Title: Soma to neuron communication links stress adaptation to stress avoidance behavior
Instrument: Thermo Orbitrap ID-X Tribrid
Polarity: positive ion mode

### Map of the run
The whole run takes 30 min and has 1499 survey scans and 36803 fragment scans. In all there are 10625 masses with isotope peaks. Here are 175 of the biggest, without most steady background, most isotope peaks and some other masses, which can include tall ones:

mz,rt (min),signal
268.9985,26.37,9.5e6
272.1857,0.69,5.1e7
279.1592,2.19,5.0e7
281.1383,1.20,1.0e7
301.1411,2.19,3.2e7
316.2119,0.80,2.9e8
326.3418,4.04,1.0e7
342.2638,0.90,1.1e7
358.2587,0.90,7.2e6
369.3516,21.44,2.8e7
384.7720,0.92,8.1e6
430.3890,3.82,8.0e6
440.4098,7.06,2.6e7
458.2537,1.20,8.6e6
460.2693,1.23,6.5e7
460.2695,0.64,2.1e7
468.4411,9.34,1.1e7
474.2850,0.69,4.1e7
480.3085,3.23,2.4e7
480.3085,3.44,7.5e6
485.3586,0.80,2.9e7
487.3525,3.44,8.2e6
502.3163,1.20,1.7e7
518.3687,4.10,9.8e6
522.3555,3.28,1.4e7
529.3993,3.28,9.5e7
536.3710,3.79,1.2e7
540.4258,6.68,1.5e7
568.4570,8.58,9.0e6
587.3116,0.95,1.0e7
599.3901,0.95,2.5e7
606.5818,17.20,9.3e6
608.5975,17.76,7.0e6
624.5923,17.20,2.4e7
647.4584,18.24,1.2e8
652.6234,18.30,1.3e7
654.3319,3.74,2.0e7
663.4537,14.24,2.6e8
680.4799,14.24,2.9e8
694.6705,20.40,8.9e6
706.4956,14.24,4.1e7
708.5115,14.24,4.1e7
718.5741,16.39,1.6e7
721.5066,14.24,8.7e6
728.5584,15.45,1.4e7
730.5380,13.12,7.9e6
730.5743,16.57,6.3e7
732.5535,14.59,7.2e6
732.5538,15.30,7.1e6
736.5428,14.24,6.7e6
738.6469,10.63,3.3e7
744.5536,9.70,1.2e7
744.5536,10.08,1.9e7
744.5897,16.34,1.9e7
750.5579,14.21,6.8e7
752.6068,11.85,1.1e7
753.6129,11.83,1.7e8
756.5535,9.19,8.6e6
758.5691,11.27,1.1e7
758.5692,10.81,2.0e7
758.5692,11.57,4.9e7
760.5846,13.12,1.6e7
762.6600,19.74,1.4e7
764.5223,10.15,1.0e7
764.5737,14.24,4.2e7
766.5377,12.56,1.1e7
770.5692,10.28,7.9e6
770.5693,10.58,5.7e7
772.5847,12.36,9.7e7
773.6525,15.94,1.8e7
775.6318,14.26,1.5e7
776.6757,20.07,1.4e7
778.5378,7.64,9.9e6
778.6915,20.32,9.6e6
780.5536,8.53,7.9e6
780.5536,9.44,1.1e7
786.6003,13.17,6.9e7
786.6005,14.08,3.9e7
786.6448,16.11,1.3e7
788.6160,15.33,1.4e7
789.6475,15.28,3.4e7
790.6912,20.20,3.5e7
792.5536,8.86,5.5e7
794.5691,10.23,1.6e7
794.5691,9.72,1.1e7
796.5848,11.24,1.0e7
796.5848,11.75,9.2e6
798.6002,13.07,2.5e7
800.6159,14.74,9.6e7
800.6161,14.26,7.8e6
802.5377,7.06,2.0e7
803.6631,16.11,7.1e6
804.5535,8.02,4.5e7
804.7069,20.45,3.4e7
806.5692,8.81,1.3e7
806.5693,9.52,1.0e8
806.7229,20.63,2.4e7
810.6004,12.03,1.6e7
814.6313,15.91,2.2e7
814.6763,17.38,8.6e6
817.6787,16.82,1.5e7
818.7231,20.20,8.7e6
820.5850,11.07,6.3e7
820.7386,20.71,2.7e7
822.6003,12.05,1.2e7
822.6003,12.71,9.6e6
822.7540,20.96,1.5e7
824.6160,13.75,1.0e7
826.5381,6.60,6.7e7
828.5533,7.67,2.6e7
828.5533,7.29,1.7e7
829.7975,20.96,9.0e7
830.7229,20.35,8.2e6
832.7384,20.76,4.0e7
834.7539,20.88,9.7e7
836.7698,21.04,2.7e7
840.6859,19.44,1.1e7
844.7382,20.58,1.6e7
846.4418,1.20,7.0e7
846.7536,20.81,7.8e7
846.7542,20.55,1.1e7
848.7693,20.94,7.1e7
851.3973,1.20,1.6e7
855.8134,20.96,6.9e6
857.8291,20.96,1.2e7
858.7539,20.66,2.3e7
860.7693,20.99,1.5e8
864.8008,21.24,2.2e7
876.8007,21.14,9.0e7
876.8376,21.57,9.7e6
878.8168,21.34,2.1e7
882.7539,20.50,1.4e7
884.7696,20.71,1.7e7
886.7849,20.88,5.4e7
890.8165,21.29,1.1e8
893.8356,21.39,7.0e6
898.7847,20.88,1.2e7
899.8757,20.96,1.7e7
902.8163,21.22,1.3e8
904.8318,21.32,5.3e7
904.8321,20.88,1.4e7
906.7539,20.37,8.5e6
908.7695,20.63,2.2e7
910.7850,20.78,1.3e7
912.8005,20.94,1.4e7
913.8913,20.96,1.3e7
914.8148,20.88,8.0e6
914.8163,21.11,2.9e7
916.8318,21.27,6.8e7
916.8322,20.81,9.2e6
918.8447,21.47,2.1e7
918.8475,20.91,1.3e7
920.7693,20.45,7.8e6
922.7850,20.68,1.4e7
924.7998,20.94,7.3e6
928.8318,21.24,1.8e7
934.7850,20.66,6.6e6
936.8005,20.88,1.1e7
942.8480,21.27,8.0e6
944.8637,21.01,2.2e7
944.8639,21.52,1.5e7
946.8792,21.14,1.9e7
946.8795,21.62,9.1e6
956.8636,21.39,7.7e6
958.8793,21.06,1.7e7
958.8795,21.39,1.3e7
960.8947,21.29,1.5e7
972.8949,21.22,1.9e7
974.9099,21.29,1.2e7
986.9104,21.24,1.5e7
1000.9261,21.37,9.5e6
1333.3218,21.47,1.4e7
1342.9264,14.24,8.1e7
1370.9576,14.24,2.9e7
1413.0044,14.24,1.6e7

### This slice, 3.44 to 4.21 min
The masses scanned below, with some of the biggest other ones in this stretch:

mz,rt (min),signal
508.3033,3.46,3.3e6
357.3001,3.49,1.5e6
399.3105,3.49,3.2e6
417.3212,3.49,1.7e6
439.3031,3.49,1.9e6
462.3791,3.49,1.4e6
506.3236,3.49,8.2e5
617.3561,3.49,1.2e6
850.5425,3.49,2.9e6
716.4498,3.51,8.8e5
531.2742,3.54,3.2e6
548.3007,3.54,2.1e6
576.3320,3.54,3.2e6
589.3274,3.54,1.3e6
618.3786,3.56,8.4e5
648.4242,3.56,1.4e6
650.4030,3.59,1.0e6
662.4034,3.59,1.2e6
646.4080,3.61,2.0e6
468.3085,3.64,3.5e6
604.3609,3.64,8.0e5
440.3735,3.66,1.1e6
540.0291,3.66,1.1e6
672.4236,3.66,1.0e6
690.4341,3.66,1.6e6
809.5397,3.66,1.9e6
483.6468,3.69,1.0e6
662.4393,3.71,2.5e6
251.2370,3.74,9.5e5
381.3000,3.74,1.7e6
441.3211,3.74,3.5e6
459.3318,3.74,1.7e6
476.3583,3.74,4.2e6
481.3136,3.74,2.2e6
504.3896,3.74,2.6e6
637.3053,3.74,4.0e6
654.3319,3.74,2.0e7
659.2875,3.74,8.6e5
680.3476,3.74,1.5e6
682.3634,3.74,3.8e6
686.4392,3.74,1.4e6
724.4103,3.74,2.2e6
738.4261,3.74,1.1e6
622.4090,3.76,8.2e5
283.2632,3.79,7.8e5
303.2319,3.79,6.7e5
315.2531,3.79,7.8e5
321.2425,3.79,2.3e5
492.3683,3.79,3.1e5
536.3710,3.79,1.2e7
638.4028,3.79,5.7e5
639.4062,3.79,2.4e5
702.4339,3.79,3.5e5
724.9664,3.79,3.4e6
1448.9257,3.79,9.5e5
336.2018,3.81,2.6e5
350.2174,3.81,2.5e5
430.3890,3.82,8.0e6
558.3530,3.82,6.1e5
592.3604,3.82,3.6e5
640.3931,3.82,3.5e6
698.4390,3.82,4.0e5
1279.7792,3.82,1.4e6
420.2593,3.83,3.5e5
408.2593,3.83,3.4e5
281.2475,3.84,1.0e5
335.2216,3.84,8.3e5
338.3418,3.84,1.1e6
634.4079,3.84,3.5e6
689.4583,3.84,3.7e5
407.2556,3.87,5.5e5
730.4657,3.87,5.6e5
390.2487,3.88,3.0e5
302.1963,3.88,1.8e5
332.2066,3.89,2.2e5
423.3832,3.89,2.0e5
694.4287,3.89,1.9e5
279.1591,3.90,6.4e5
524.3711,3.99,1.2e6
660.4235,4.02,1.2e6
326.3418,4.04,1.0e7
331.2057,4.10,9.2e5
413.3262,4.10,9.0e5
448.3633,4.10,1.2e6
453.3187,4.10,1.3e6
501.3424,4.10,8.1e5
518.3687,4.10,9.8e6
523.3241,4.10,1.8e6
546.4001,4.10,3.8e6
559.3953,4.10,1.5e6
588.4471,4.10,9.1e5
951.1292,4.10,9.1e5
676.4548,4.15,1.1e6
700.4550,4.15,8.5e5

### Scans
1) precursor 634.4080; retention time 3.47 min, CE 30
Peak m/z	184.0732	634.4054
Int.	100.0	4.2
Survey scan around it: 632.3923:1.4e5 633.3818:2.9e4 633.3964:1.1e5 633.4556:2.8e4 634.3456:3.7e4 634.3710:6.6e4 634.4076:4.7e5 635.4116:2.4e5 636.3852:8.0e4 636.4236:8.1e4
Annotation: Tentatively the lipid PC 24:2;O (C32H60NO9P, [M+H]+).
Fragment ions:
- 184.0732 C5H15NO4P+
- 634.4054 C32H61NO9P+ (precursor)

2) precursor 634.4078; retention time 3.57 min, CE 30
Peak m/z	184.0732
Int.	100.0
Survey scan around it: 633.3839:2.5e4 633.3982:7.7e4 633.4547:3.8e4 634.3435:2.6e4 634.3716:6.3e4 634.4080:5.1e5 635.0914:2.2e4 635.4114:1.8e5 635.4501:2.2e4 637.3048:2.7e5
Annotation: Tentatively the lipid PC 24:2;O (C32H60NO9P, [M+H]+).
Fragment ions:
- 184.0732 C5H15NO4P+

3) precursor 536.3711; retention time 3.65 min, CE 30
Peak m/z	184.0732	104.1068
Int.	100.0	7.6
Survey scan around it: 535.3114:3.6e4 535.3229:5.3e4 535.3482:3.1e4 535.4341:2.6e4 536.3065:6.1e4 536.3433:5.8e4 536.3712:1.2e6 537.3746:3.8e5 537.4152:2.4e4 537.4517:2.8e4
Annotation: Fragments are those of a lysophosphatidylcholine. Mass fits LPC 19:1, C27H54NO7P, as [M+H]+. The chain is known only by its carbons and double bonds.
Fragment ions:
- 104.1068 C5H14NO+
- 184.0732 C5H15NO4P+

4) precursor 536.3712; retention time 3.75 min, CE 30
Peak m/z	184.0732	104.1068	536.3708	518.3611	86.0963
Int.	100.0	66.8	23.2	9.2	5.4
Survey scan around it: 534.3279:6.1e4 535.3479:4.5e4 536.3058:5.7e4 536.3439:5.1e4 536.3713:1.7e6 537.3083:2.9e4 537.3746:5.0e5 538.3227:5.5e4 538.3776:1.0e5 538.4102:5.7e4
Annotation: lysophosphatidylcholine; LPC 19:1; C27H54NO7P; [M+H]+.
Fragment ions:
- 86.0963 C5H12N+
- 104.1068 C5H14NO+
- 184.0732 C5H15NO4P+
- 518.3611 C27H53NO6P+
- 536.3708 C27H55NO7P+ (precursor)

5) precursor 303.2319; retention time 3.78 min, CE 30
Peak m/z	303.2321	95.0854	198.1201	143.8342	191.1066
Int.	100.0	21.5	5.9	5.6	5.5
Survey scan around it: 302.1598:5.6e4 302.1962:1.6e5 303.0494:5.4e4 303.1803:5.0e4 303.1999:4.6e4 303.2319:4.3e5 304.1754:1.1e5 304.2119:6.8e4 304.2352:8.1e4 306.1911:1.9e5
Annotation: The ion is C20H31O2+.
Fragment ions:
- 95.0854 C7H11+
- 191.1066 C12H15O2+
- 303.2321 C20H31O2+ (precursor)

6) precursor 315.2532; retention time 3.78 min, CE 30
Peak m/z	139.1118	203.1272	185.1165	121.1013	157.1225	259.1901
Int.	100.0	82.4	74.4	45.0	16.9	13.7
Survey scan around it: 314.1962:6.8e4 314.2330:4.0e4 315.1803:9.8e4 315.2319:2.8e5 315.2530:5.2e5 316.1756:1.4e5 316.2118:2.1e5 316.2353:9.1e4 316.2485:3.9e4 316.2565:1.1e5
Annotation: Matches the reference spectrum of Dibutyl sebacate. Formula C18H34O4, ion [M+H]+, structure CCCCOC(=O)CCCCCCCCC(=O)OCCCC.
Fragment ions:
- 121.1013 C9H13+
- 139.1118 C9H15O+
- 157.1225 C9H17O2+ (piece *CCCCC(=O)OCCCC)
- 185.1165 C10H17O3+
- 203.1272 C10H19O4+
- 259.1901 C14H27O4+ (piece *OC(=O)CCCCCCCCC(=O)OCCCC)

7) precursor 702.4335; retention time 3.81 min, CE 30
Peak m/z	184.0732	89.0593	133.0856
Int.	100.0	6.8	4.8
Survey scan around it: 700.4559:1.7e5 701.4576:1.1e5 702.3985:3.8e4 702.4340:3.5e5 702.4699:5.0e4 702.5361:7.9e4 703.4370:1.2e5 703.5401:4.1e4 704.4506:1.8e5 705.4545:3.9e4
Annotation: Tentatively the lipid PS 30:3 (C36H64NO10P, [M+H]+).
Fragment ions:
- 184.0732 C5H15NO4P+

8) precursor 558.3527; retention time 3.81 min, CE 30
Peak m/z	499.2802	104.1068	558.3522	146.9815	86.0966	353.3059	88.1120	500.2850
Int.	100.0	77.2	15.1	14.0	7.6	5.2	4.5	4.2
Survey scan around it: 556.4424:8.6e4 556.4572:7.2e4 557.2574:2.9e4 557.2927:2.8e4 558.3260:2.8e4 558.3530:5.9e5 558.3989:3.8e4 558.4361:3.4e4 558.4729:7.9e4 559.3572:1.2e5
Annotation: Appears at about the same time as scan 3, and the two masses fit one molecule, C27H54NO7P, as [M+H]+ there and [M+Na]+ here. Tentatively the lipid LPC 19:1 (C27H54NO7P, [M+Na]+).
Fragment ions:
- 86.0966 C5H12N+
- 88.1120 C5H14N+
- 104.1068 C5H14NO+
- 146.9815 C2H5NaO4P+
- 499.2802 C24H45NaO7P+
- 558.3522 C27H54NNaO7P+ (precursor)

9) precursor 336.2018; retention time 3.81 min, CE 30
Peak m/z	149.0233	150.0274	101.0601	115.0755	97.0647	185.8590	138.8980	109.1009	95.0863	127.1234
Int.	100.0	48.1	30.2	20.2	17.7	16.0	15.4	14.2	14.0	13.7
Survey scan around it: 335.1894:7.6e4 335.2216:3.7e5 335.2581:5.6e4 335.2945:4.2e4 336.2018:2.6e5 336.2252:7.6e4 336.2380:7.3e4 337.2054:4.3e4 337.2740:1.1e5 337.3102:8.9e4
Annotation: Tentative composition C15H30NO7+. A better scan would help confirm this.
Fragment ions:
- 95.0863 C7H11+
- 97.0647 C6H9O+
- 101.0601 C5H9O2+
- 109.1009 C8H13+
- 115.0755 C6H11O2+
- 149.0233 C8H5O3+

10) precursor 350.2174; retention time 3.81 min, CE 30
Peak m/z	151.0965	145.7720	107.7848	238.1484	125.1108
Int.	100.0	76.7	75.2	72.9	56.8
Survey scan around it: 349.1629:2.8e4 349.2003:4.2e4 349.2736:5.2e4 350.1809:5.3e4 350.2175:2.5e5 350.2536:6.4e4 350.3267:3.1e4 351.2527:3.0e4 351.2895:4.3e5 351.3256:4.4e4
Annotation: Tentative composition C16H32NO7+. A better scan would help confirm this. Much of the strong signal is not assigned to this ion.

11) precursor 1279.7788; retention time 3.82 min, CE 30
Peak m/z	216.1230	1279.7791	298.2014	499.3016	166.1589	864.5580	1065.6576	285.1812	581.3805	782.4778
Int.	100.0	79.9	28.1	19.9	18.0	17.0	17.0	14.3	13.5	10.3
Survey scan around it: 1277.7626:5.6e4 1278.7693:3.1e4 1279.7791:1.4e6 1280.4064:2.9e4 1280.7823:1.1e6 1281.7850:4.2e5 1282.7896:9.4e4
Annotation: Low-mass fragments fit 166.1589 C11H20N+. No confident formula. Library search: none.

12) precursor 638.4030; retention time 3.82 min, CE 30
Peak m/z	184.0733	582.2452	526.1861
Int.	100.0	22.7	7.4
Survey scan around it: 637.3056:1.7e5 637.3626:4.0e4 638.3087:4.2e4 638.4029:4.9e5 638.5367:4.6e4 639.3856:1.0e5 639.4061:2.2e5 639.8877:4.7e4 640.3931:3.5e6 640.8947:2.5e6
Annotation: Tentative composition C31H61NO10P+. Another ion of the same compound would help confirm this.
Fragment ions:
- 184.0733 C5H15NO4P+

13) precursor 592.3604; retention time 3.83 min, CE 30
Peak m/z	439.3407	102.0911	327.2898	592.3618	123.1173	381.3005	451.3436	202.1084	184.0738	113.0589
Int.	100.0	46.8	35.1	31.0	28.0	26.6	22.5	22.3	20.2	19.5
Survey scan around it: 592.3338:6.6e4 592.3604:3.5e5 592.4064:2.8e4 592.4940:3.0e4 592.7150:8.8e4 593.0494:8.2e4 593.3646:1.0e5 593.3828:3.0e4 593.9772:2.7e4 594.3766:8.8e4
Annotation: Low-mass fragments fit 102.0911 C5H12NO+. No confident formula. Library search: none.

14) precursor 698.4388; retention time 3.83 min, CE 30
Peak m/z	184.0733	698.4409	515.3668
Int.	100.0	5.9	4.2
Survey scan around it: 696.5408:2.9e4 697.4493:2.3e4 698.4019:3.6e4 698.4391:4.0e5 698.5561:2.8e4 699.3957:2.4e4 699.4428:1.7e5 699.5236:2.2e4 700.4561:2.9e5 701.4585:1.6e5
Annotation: The ion is C35H66NNaO9P+. Another ion of the same compound would help confirm this.

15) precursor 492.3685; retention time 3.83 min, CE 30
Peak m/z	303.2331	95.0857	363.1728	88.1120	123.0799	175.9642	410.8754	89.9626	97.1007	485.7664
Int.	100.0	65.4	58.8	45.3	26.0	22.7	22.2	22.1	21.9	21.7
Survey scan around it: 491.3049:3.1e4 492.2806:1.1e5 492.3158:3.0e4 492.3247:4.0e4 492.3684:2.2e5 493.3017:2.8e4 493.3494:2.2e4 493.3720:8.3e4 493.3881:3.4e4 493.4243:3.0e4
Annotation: Tentative composition C29H50NO5+. A better scan would help confirm this.

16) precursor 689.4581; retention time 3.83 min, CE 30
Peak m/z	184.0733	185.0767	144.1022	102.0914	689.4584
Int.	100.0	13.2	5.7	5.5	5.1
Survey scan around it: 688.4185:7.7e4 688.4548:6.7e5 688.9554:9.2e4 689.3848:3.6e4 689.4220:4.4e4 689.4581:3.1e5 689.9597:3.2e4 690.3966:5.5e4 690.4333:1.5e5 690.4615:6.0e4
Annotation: Tentative composition C36H67NO9P+. The selected precursor is its M+1 isotope peak.

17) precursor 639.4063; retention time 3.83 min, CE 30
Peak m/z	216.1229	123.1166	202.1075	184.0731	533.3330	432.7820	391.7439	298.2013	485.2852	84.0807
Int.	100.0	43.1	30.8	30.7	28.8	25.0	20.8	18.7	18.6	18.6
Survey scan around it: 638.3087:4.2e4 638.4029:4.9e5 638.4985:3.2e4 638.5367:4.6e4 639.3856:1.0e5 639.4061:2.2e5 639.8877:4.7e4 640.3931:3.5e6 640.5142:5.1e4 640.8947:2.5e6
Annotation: Low-mass fragments fit 123.1166 C9H15+, 84.0807 C5H10N+. Possible markers: 84.0807 (lysine or pipecolate immonium). No confident formula. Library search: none.

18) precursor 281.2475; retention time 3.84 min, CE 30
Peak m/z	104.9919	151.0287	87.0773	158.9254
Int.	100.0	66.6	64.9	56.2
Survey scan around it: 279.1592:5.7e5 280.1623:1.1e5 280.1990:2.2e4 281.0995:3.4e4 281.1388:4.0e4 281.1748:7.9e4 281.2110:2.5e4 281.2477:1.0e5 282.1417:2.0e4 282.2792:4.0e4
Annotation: Tentative composition C18H33O2+. Another ion of the same compound would help confirm this. Much of the strong signal is not assigned to this ion. The spectrum may be mixed.

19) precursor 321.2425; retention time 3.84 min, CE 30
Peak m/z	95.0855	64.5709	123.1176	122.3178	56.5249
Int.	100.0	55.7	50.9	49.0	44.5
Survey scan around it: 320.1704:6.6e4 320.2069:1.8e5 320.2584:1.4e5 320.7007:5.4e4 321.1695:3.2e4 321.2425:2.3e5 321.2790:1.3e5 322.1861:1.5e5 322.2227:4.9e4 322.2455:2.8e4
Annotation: Ion C20H33O3+, likely [M+H]+ of C20H32O3; structure open. A better scan would help confirm this. The spectrum may be mixed.
Fragment ions:
- 95.0855 C7H11+
- 123.1176 C9H15+

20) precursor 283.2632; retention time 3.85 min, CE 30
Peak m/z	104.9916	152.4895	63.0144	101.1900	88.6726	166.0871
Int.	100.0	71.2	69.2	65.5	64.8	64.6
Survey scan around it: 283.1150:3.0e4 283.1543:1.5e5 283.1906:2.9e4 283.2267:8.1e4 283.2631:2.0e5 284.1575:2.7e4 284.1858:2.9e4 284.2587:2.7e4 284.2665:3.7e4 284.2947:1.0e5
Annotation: The ion is C18H35O2+. A better scan would help confirm this. Much of the strong signal is not assigned to this ion. The spectrum may be mixed.

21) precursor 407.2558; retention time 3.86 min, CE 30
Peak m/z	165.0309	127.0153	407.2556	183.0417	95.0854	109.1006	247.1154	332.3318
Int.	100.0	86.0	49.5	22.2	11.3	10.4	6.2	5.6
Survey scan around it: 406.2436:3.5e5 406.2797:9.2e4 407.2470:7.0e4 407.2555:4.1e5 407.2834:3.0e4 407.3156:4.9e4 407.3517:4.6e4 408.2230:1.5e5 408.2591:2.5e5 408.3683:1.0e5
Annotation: Low-mass fragments fit 109.1006 C8H13+, 95.0854 C7H11+. Ranked ion formulas (unconfirmed): C25H36NaO3+, score 0.13. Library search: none.

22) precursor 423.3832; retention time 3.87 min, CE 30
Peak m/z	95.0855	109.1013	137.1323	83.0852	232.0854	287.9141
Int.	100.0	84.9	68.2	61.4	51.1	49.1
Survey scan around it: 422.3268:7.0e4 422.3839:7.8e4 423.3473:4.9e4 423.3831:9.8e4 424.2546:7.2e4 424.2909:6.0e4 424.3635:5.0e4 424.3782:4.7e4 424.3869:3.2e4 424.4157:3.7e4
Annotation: Tentative composition C27H51O3+. The spectrum may be mixed.
Fragment ions:
- 83.0852 C6H11+
- 95.0855 C7H11+
- 109.1013 C8H13+
- 137.1323 C10H17+

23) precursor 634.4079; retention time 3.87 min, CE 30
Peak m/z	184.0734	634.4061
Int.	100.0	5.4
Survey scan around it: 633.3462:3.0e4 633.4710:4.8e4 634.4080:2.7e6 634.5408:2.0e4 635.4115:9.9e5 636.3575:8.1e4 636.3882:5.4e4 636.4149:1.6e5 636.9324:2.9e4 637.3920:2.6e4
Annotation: Tentatively the lipid PC 24:2;O (C32H60NO9P, [M+H]+).
Fragment ions:
- 184.0734 C5H15NO4P+
- 634.4061 C32H61NO9P+ (precursor)

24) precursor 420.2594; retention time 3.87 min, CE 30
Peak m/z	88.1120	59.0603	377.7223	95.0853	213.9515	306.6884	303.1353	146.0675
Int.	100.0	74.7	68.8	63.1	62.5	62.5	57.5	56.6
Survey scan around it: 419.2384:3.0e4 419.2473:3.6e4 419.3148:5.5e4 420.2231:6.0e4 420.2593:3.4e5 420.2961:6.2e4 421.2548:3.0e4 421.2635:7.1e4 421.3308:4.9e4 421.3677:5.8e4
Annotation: Tentative composition C20H38NO8+. A better scan would help confirm this. Much of the strong signal is not assigned to this ion.

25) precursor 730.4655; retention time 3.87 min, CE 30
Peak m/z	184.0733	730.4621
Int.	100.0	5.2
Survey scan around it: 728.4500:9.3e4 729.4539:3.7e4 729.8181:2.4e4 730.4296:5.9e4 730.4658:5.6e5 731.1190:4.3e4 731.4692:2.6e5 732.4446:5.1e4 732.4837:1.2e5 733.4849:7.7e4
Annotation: Ion C38H69NO10P+, likely [M+H]+ of C38H68NO10P; structure open.
Fragment ions:
- 184.0733 C5H15NO4P+
- 730.4621 C38H69NO10P+ (precursor)

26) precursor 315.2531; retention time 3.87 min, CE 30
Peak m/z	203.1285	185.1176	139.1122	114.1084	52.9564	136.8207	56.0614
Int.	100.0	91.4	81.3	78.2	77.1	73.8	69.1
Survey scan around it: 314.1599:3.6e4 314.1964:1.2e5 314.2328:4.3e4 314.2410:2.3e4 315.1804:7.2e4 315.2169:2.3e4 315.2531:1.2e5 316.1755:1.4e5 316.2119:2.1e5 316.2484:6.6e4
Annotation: Tentative composition C18H35O4+. The spectrum may be mixed.

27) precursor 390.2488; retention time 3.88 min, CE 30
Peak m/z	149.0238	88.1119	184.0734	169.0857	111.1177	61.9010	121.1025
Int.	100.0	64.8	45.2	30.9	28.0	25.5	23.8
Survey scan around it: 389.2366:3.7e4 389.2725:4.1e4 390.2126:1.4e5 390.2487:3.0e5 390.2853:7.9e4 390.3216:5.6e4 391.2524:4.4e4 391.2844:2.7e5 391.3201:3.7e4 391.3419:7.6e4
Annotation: Low-mass fragments fit 169.0857 C9H13O3+, 88.1119 C5H14N+. No confident formula. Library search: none. The spectrum may be mixed.

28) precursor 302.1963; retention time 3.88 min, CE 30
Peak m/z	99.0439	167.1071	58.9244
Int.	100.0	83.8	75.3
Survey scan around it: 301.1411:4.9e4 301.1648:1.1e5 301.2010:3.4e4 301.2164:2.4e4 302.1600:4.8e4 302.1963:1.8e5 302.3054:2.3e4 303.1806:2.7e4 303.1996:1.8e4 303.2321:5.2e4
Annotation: Tentative composition C15H28NO5+.
Fragment ions:
- 99.0439 C5H7O2+
- 167.1071 C10H15O2+

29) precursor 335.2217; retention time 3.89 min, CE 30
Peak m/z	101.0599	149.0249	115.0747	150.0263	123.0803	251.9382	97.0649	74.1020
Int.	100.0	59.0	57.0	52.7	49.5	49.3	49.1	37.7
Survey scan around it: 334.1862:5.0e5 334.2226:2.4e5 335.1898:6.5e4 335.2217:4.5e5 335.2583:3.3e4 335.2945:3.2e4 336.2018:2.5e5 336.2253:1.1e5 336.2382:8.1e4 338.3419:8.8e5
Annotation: Tentative composition C20H31O4+.
Fragment ions:
- 97.0649 C6H9O+
- 101.0599 C5H9O2+
- 115.0747 C6H11O2+
- 123.0803 C8H11O+

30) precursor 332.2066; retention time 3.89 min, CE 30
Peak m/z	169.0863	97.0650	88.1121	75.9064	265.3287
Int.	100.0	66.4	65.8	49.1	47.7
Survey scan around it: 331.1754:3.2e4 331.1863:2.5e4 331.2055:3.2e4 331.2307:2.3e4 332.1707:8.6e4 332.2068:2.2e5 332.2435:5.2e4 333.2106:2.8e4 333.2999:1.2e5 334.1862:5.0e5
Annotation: Tentative composition C16H30NO6+.
Fragment ions:
- 88.1121 C5H14N+
- 97.0650 C6H9O+
- 169.0863 C9H13O3+

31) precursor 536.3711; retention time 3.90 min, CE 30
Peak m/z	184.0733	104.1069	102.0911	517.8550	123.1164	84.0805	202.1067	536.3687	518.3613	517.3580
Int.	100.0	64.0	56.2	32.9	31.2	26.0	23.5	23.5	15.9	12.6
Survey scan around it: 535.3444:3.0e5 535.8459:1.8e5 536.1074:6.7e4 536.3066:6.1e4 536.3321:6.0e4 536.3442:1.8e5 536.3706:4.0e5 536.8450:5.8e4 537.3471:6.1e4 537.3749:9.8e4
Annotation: Ion C27H55NO7P+, likely [M+H]+ of C27H54NO7P; structure open. The spectrum may be mixed.
Fragment ions:
- 84.0805 C5H10N+
- 102.0911 C5H12NO+
- 104.1069 C5H14NO+
- 123.1164 C9H15+
- 184.0733 C5H15NO4P+
- 202.1067 C9H16NO4+
- 518.3613 C27H53NO6P+
- 536.3687 C27H55NO7P+ (precursor)

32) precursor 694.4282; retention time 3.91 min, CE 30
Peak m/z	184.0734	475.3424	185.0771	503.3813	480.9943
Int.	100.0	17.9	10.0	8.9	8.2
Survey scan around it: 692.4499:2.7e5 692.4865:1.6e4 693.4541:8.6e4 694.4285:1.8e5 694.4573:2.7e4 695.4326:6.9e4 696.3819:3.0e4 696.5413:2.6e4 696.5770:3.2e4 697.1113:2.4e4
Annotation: Tentative composition C34H65NO11P+. Another ion of the same compound would help confirm this.
Fragment ions:
- 184.0734 C5H15NO4P+

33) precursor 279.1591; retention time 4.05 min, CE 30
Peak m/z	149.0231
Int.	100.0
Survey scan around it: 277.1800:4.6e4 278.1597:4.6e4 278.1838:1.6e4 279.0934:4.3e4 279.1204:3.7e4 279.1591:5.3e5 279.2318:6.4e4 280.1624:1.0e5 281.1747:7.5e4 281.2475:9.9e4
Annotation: Ion C16H23O4+, likely [M+H]+ of C16H22O4; structure open.
Possible structures for C16H22O4 [M+H]+ (probability):
- Dibutyl phthalate, CCCCOC(=O)c1ccccc1C(=O)OCCCC (0.32)
- Diisobutyl phthalate, CC(C)COC(=O)c1ccccc1C(=O)OCC(C)C (0.07)
- Octyl hydrogen phthalate, CCCCCCCCOC(=O)c1ccccc1C(=O)O (0.03)
- not listed (0.58)
Fragment ions:
- 149.0231 C8H5O3+

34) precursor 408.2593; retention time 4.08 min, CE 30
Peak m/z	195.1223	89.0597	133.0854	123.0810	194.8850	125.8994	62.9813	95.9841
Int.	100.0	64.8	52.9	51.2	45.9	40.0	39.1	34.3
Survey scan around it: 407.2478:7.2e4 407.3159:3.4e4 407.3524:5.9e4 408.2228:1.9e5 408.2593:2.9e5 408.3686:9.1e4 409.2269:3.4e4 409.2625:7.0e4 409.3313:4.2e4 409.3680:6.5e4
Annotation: Tentative composition C19H38NO8+. A better scan would help confirm this. The spectrum may be mixed.
Fragment ions:
- 89.0597 C4H9O2+
- 95.9841 C4O3+•
- 123.0810 C8H11O+
- 133.0854 C6H13O3+
- 195.1223 C8H19O5+

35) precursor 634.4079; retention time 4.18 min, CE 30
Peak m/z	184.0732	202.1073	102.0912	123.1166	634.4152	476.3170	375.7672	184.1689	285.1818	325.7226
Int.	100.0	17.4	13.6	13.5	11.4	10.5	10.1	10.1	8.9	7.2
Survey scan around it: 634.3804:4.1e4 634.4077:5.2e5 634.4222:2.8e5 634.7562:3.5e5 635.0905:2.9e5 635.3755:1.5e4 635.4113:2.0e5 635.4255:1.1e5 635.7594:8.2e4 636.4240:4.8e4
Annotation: Ranked ion formulas (unconfirmed): C32H61NO9P+, score 0.68. If right, neutral C32H60NO9P, [M+H]+. Assuming C32H61NO9P+: peaks explained: 285.1818 C12H30O5P+, 202.1073 C9H16NO4+, 184.1689 C11H22NO+, 184.0732 C5H15NO4P+, 123.1166 C9H15+, 102.0912 C5H12NO+. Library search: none. The spectrum may be mixed.

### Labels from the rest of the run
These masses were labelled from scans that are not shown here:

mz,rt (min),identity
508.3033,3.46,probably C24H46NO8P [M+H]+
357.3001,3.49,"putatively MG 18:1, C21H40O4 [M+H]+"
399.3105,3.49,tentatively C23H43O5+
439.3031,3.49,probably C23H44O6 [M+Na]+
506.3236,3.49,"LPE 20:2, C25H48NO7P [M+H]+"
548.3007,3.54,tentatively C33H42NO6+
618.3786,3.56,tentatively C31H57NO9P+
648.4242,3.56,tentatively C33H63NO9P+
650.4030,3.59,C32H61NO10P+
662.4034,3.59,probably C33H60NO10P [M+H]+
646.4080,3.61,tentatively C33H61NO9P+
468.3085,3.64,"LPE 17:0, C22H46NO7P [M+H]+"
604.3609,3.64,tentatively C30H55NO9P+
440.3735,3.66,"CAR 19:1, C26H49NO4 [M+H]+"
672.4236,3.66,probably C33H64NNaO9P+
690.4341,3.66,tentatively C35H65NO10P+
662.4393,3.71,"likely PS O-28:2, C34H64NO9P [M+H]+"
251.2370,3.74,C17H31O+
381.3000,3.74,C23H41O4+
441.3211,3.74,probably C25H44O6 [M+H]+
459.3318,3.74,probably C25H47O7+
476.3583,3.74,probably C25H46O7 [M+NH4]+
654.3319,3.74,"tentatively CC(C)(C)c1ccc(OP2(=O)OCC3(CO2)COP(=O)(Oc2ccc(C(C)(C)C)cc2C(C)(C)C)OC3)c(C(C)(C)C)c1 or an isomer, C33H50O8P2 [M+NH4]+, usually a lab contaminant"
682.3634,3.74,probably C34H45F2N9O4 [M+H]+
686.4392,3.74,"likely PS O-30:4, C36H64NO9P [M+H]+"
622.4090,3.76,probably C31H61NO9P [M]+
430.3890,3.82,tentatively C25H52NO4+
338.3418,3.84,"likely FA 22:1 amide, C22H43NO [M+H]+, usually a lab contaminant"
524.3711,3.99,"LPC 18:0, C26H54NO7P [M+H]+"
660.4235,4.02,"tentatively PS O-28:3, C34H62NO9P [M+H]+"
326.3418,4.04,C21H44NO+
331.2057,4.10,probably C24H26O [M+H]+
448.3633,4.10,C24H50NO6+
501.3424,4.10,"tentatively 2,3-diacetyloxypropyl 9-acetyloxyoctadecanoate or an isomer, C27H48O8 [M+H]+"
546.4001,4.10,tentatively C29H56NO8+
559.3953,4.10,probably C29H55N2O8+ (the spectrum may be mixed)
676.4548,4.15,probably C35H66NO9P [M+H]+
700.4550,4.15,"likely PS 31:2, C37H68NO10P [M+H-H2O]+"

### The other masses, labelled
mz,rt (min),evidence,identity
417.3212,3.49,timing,probably [M+H]+ of the molecule that gives 439.3031 (C23H44O6)
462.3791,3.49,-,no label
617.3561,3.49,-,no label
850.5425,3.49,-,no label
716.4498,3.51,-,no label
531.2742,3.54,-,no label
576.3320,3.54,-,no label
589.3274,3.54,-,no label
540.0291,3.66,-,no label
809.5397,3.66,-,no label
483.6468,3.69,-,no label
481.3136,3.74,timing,probably [M+Na]+ of the molecule that gives 476.3583 (C25H46O7)
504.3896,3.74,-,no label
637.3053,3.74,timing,"probably [M+H]+ of the molecule that gives 654.3319 (C33H50O8P2), usually a lab contaminant"
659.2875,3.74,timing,"probably [M+Na]+ of the molecule that gives 654.3319 (C33H50O8P2), usually a lab contaminant"
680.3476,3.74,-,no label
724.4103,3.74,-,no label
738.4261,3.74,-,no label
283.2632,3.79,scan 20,probably C18H35O2+ (the spectrum may be mixed)
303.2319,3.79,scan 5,C20H31O2+
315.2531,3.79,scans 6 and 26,"putatively Dibutyl sebacate, C18H34O4 [M+H]+, usually a lab contaminant"
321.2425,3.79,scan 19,probably C20H32O3 [M+H]+ (the spectrum may be mixed)
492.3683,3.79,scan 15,tentatively C29H50NO5+
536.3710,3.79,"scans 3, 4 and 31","LPC 19:1, C27H54NO7P [M+H]+"
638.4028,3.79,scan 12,tentatively C31H61NO10P+
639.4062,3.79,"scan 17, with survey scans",probably an isotope peak of 638.4028
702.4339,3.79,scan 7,"tentatively PS 30:3, C36H64NO10P [M+H]+"
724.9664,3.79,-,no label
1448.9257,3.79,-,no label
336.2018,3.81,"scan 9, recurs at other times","tentatively C15H30NO7+ (perhaps background, or a peak's tail)"
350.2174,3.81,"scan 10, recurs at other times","tentatively C16H32NO7+ (the spectrum may be mixed) (perhaps background, or a peak's tail)"
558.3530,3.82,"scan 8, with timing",probably [M+Na]+ of the molecule that gives 536.3710 (LPC 19:1)
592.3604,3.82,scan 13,no label
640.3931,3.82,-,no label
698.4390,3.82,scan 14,probably C35H66NNaO9P+
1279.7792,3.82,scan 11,no label
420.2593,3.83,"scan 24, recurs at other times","tentatively C20H38NO8+ (the spectrum may be mixed) (perhaps background, or a peak's tail)"
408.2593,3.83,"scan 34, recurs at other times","tentatively C19H38NO8+ (the spectrum may be mixed) (perhaps background, or a peak's tail)"
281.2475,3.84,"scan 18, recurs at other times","tentatively C18H33O2+ (the spectrum may be mixed) (perhaps background, or a peak's tail)"
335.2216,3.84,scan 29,tentatively C20H31O4+
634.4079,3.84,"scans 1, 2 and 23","tentatively PC 24:2;O, C32H60NO9P [M+H]+"
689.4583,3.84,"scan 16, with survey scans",probably an isotope peak of 688.4548
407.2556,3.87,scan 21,no label
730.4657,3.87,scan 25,probably C38H68NO10P [M+H]+
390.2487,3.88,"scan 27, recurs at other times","no label (perhaps background, or a peak's tail)"
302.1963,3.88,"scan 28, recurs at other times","tentatively C15H28NO5+ (perhaps background, or a peak's tail)"
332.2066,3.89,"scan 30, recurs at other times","tentatively C16H30NO6+ (perhaps background, or a peak's tail)"
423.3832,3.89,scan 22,tentatively C27H51O3+ (the spectrum may be mixed)
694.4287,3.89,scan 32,tentatively C34H65NO11P+
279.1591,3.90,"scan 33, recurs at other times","probably C16H22O4 [M+H]+ (perhaps background, or a peak's tail)"
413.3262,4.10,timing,probably [M+H-H2O]+ of the molecule that gives 448.3633 (C24H46O6)
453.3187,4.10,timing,probably [M+Na]+ of the molecule that gives 448.3633 (C24H46O6)
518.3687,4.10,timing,probably [M+NH4]+ of the molecule that gives 501.3424 (C27H48O8)
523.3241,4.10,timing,probably [M+Na]+ of the molecule that gives 501.3424 (C27H48O8)
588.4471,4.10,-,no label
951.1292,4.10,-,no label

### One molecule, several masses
- At 3.49 min, 2 masses probably come from one molecule, C23H44O6: 439.3031 [M+Na]+ and 417.3212 [M+H]+.
- At 3.74 min, 3 masses probably come from one molecule, tentatively CC(C)(C)c1ccc(OP2(=O)OCC3(CO2)COP(=O)(Oc2ccc(C(C)(C)C)cc2C(C)(C)C)OC3)c(C(C)(C)C)c1 or an isomer (C33H50O8P2), usually a lab contaminant: 654.3319 [M+NH4]+, 637.3053 [M+H]+ and 659.2875 [M+Na]+.
- At 3.74 min, 2 masses probably come from one molecule, C25H46O7: 476.3583 [M+NH4]+ and 481.3136 [M+Na]+.
- At 3.79 min, 2 masses probably come from one molecule, LPC 19:1 (C27H54NO7P): 536.3710 [M+H]+ and 558.3530 [M+Na]+.
- At 4.10 min, 3 masses probably come from one molecule, tentatively 2,3-diacetyloxypropyl 9-acetyloxyoctadecanoate or an isomer (C27H48O8): 501.3424 [M+H]+, 523.3241 [M+Na]+ and 518.3687 [M+NH4]+.
- At 4.10 min, 3 masses probably come from one molecule, C24H46O6: 448.3633 [M+NH4]+, 453.3187 [M+Na]+ and 413.3262 [M+H-H2O]+.